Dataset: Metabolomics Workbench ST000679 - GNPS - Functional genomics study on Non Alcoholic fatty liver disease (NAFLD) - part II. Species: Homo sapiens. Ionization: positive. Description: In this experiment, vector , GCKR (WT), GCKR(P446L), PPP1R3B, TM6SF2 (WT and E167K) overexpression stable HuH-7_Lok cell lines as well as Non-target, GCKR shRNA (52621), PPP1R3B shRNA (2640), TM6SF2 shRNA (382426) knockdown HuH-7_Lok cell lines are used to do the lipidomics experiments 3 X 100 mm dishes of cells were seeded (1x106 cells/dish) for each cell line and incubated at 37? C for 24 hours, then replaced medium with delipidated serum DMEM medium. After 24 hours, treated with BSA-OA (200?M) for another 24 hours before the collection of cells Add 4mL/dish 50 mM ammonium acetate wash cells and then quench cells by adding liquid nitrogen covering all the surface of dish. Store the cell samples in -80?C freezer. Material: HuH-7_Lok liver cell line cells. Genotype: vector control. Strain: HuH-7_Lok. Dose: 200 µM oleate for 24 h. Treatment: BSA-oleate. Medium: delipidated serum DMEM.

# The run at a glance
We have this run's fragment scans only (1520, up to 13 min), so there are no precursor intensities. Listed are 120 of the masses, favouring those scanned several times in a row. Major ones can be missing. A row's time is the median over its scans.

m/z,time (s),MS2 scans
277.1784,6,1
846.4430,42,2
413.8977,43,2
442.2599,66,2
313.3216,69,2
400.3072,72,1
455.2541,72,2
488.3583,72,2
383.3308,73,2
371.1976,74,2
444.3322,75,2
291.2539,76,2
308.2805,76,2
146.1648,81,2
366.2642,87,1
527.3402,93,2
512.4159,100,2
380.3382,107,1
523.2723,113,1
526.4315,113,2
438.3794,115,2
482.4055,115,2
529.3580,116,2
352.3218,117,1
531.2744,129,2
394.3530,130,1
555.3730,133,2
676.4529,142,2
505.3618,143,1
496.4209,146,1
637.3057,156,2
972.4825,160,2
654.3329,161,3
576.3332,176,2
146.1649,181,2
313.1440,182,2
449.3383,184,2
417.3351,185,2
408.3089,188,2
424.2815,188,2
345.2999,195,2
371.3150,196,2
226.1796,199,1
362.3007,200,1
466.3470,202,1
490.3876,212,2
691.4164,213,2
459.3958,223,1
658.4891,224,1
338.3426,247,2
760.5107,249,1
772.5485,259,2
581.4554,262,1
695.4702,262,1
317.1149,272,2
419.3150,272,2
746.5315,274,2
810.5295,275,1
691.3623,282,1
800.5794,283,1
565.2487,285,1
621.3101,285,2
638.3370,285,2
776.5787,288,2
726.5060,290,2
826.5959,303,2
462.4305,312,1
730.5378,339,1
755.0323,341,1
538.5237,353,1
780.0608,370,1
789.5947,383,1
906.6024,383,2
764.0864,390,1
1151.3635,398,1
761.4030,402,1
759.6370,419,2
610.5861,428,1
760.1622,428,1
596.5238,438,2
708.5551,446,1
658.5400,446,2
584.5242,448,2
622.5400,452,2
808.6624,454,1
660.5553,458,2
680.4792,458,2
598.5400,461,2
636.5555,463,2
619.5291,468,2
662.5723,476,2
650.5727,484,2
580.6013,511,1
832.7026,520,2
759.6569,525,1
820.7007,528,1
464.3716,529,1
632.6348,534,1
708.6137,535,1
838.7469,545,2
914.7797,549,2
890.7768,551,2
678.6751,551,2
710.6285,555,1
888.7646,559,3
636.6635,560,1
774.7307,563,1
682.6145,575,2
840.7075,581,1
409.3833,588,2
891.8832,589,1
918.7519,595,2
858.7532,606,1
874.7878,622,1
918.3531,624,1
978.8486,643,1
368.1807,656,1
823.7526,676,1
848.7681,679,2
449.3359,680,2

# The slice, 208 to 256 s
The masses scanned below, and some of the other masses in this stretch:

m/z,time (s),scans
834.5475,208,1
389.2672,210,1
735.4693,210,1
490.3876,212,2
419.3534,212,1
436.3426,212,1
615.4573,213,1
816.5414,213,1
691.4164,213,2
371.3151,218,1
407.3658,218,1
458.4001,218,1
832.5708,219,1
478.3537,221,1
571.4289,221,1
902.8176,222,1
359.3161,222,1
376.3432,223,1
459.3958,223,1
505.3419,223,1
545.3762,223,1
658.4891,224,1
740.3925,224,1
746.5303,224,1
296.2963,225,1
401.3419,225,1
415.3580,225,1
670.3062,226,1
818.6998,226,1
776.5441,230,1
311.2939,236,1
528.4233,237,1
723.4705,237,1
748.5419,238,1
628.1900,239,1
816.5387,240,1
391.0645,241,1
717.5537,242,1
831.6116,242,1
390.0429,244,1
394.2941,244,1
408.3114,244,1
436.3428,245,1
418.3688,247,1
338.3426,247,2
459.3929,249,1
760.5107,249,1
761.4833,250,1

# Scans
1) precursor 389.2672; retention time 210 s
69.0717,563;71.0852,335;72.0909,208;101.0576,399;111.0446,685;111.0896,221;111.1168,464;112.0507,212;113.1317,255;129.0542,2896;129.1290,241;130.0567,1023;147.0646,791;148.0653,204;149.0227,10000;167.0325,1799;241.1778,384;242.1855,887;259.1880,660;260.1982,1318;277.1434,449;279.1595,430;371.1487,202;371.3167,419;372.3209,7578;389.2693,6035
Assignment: [M+H]+ of C24H36O4; a weak lead is 2-O-(2-cyclohexylethyl) 1-O-octyl benzene-1,2-dicarboxylate, CCCCCCCCOC(=O)c1ccccc1C(=O)OCCC1CCCCC1 or something close to it.
Peaks:
  111.0446 = C6H7O2+
  111.1168 = C8H15+
  129.0542 = C6H9O3+
  147.0646 = C6H11O4+
  149.0227 = C8H5O3+
  277.1434 = C16H21O4+
  279.1595 = C16H23O4+
  389.2693 = C24H37O4+ precursor
Chance of each structure for C24H36O4 [M+H]+:
  2-O-(2-cyclohexylethyl) 1-O-octyl benzene-1,2-dicarboxylate, CCCCCCCCOC(=O)c1ccccc1C(=O)OCCC1CCCCC1, p=0.14
  2-[(E)-hexadec-7-enoxy]carbonylbenzoic acid, CCCCCCCCC=CCCCCCCOC(=O)c1ccccc1C(=O)O, p=0.11
  something else, p=0.75

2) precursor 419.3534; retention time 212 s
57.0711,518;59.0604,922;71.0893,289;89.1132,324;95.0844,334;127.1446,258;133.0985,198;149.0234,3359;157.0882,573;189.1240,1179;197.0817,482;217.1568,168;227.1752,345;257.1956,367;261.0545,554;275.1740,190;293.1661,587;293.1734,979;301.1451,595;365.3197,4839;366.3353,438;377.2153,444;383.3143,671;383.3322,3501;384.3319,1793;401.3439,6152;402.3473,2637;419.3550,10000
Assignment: Neutral losses: H2O to 401.3439, 2 H2O to 383.3322. Low-mass fragments fit 59.0604 C2H7N2+.

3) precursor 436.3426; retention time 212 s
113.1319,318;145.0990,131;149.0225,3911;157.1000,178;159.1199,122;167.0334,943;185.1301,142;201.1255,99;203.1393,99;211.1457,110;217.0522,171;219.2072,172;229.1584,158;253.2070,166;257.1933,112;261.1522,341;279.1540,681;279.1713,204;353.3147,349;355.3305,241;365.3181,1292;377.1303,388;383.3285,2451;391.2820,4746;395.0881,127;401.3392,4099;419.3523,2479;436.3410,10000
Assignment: Composition C26H46NO4+; not identified further. This scan alone may not settle the call.

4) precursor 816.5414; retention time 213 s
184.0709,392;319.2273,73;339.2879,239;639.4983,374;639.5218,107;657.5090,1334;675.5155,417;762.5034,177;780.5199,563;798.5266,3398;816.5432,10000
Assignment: Ion formula probably C43H79NO11P+.
Peaks:
  339.2879 = C21H39O3+
  675.5155 = C41H71O7+
  780.5199 = C43H75NO9P+ loss of 2 H2O
  798.5266 = C43H77NO10P+ loss of H2O
  816.5432 = C43H79NO11P+ precursor

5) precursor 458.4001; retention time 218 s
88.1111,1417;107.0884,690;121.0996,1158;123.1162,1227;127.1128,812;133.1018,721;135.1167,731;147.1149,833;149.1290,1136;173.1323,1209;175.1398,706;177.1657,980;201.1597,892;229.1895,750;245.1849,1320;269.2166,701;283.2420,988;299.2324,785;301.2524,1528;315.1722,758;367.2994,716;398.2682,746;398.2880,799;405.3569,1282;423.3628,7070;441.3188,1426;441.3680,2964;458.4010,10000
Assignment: Ion formula probably C30H52NO2+. This scan alone may not settle the call.

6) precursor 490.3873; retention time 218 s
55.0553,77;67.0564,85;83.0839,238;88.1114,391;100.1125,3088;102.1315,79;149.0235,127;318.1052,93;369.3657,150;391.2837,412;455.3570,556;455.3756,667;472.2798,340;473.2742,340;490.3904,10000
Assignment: Ion formula probably C30H52NO4+. This scan alone may not settle the call.
Peaks:
  88.1114 = C5H14N+
  100.1125 = C6H14N+
  149.0235 = C8H5O3+
  391.2837 = C24H39O4+ loss of C6H13N
  455.3756 = C30H49NO2+•
  490.3904 = C30H52NO4+ precursor

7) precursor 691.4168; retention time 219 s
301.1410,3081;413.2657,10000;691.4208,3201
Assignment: Ion formula probably C40H60NaO8+.
Peaks:
  301.1410 = C16H22NaO4+
  413.2657 = C24H38NaO4+
  691.4208 = C40H60NaO8+ precursor

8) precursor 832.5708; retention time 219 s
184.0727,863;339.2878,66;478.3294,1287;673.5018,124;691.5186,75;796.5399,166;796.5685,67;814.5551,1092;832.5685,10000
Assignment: Likely formula C44H82NO11P ([M+H]+, ion C44H83NO11P+).
Peaks:
  184.0727 = C5H15NO4P+
  339.2878 = C21H39O3+
  478.3294 = C24H49NO6P+
  691.5186 = C41H71O8+
  814.5551 = C44H81NO10P+ loss of H2O
  832.5685 = C44H83NO11P+ precursor
Chance of each structure for C44H82NO11P [M+H]+:
  p-isopgf2-pc, CCCCCCCCCCCCCCCC(=O)OCC(COP(=O)([O-])OCC[N+](C)(C)C)OC(=O)CCCC=CCC1C(O)CC(O)C1C=CC(O)CCCCC, p=0.12
  CCCCCCCCCCCCCCCC(=O)OC(COC(=O)CCCCCCC1C(O)CC(=O)C1C=CC(O)CCCCC)COP(=O)([O-])OCC[N+](C)(C)C, p=0.04
  something else, p=0.84

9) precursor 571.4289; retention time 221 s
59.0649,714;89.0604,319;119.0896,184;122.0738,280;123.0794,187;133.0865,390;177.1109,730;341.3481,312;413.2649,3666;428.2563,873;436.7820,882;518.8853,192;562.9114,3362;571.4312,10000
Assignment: Low-mass fragments fit 133.0865 C6H13O3+, 89.0604 C4H9O2+.

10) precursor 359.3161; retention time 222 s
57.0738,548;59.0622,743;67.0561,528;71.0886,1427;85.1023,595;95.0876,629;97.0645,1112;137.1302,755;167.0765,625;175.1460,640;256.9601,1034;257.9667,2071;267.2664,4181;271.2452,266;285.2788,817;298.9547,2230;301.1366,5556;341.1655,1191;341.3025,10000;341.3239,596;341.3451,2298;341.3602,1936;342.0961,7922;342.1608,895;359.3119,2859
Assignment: Composition C21H43O4+; not identified further. This scan alone may not settle the call.

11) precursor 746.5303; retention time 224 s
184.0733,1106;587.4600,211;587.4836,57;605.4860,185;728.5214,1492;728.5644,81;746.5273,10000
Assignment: A weak lead: PC 32:2;O, C40H76NO9P, [M+H]+.
Peaks:
  184.0733 = C5H15NO4P+
  587.4600 = C37H64O3P+
  728.5214 = C40H75NO8P+ loss of H2O
  746.5273 = C40H77NO9P+ precursor

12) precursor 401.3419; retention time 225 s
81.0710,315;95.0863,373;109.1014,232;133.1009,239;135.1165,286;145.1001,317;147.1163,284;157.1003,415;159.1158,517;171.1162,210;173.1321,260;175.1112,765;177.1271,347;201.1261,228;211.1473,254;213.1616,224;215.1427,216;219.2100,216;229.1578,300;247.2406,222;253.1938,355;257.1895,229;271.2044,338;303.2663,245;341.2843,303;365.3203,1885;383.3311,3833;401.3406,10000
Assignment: Composition C27H45O2+; not identified further.
Peaks:
  95.0863 = C7H11+
  109.1014 = C8H13+
  133.1009 = C10H13+
  135.1165 = C10H15+
  145.1001 = C11H13+
  147.1163 = C11H15+
  157.1003 = C12H13+
  159.1158 = C12H15+
  171.1162 = C13H15+
  173.1321 = C13H17+
  175.1112 = C12H15O+
  177.1271 = C12H17O+
  201.1261 = C14H17O+
  211.1473 = C16H19+
  215.1427 = C15H19O+
  219.2100 = C16H27+
  229.1578 = C16H21O+
  247.2406 = C18H31+
  257.1895 = C18H25O+
  271.2044 = C19H27O+
  303.2663 = C21H35O+ loss of C6H10O
  341.2843 = C24H37O+ loss of C3H8O
  365.3203 = C27H41+ loss of 2 H2O
  383.3311 = C27H43O+ loss of H2O
  401.3406 = C27H45O2+ precursor

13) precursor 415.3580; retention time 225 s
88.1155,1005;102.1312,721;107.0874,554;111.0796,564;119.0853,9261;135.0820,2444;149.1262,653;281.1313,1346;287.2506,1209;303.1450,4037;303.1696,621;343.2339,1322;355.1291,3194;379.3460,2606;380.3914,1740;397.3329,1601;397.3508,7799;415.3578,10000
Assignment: Ion formula probably C28H47O2+. This scan alone may not settle the call.

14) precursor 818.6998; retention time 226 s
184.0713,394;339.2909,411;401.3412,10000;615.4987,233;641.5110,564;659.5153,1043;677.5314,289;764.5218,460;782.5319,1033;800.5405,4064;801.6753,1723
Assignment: Ion formula probably C54H92NO4+. Another ion of the same compound would help confirm this.
Peaks:
  339.2909 = C21H39O3+
  401.3412 = C27H45O2+
  801.6753 = C54H89O4+ loss of NH3

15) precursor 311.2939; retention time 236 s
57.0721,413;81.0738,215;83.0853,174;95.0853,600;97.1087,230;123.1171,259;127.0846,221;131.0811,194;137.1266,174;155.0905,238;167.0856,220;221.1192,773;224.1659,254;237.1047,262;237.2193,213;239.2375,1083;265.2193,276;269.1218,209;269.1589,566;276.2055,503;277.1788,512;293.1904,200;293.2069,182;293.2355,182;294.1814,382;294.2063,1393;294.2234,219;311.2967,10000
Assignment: Low-mass fragments fit 123.1171 C9H15+, 95.0853 C7H11+, 83.0853 C6H11+.

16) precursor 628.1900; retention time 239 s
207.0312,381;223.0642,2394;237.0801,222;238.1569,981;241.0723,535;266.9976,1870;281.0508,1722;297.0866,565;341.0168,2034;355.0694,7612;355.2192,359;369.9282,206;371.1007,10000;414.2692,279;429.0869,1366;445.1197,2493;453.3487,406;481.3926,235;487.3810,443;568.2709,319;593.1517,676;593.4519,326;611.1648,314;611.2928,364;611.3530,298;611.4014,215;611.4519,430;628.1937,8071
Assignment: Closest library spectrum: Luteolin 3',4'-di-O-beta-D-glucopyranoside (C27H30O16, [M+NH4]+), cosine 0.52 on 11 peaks; too weak to name it.

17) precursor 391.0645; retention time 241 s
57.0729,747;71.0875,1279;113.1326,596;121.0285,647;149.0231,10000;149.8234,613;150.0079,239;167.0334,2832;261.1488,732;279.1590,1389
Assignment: Ranked ion formulas (unconfirmed): C11H20O13P+, score 0.14. Low-mass fragments fit 113.1326 C8H17+.

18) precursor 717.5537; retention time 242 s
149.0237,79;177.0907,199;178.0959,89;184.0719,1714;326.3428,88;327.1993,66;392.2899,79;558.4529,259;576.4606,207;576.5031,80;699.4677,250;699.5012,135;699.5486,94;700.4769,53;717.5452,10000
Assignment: Ranked ion formulas (unconfirmed): C39H78N2O7P+, score 0.10.

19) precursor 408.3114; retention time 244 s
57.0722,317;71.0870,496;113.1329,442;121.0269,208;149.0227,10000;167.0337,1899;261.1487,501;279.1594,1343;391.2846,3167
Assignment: Likely formula C24H38O4 ([M+NH4]+, ion C24H42NO4+).
Peaks:
  113.1329 = C8H17+
  149.0227 = C8H5O3+
  167.0337 = C8H7O4+
  279.1594 = C16H23O4+
  391.2846 = C24H39O4+ loss of NH3

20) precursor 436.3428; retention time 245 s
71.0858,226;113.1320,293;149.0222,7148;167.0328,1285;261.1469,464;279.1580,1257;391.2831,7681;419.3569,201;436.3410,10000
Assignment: Likely formula C26H42O4 ([M+NH4]+, ion C26H46NO4+).
Peaks:
  167.0328 = C8H7O4+
  279.1580 = C16H23O4+
  391.2831 = C24H39O4+ loss of C2H7N
  436.3410 = C26H46NO4+ precursor

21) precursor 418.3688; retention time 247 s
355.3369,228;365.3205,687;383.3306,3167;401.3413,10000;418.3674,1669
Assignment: Composition C27H48NO2+; not identified further.
Peaks:
  365.3205 = C27H41+ loss of 2 H2O + NH3
  383.3306 = C27H43O+ loss of H2O + NH3
  401.3413 = C27H45O2+ loss of NH3
  418.3674 = C27H48NO2+ precursor

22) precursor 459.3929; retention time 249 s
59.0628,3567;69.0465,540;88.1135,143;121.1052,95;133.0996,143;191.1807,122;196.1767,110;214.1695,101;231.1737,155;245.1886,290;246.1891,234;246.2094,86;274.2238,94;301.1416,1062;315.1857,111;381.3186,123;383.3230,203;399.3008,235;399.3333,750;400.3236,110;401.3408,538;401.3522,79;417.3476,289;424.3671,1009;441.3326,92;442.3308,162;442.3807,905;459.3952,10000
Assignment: Ion formula probably C29H51N2O2+. Another ion of the same compound would help confirm this.

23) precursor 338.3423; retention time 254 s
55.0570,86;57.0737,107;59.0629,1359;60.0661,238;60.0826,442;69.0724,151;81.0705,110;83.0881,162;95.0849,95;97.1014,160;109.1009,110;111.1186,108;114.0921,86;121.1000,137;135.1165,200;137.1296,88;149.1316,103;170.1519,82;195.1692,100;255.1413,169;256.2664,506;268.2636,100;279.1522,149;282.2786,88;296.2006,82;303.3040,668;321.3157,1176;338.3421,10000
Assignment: Composition C22H44NO+; not identified further.

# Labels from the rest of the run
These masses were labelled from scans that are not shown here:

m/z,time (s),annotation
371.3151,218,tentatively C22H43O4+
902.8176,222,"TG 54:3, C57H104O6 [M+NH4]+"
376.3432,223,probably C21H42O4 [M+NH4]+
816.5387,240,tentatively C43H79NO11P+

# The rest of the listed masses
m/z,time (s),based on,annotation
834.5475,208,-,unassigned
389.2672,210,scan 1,"tentatively 2-O-(2-cyclohexylethyl) 1-O-octyl benzene-1,2-dicarboxylate or an isomer, C24H36O4 [M+H]+, usually a lab contaminant"
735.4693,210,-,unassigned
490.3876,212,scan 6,tentatively C30H52NO4+
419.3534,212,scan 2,unassigned
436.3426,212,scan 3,probably C26H46NO4+
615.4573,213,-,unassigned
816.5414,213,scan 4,tentatively C43H79NO11P+
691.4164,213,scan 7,tentatively C40H60NaO8+
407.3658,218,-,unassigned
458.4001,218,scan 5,tentatively C30H52NO2+
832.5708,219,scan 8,probably C44H82NO11P [M+H]+
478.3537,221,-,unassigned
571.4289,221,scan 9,unassigned
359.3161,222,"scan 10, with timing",probably [M+H]+ of the molecule that gives 376.3432 (C21H42O4)
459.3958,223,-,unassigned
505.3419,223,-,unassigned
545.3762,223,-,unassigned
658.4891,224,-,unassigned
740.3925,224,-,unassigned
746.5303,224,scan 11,"tentatively PC 32:2;O, C40H76NO9P [M+H]+"
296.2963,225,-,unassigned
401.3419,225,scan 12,C27H45O2+
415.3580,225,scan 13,tentatively C28H47O2+
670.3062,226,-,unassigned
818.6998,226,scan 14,tentatively C54H92NO4+
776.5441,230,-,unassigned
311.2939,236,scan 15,unassigned
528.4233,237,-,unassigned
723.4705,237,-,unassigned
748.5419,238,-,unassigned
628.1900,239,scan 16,unassigned
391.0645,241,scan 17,unassigned
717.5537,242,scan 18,unassigned
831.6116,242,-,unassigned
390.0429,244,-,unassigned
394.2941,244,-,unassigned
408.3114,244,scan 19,probably C24H38O4 [M+NH4]+
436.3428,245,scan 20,probably C26H42O4 [M+NH4]+
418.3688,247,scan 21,C27H48NO2+
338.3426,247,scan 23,probably C22H44NO+
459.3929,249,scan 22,tentatively C29H51N2O2+
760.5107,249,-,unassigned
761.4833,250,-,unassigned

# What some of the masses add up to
- At 223 s, 2 masses probably come from one molecule, C21H42O4: 376.3432 [M+NH4]+ and 359.3161 [M+H]+.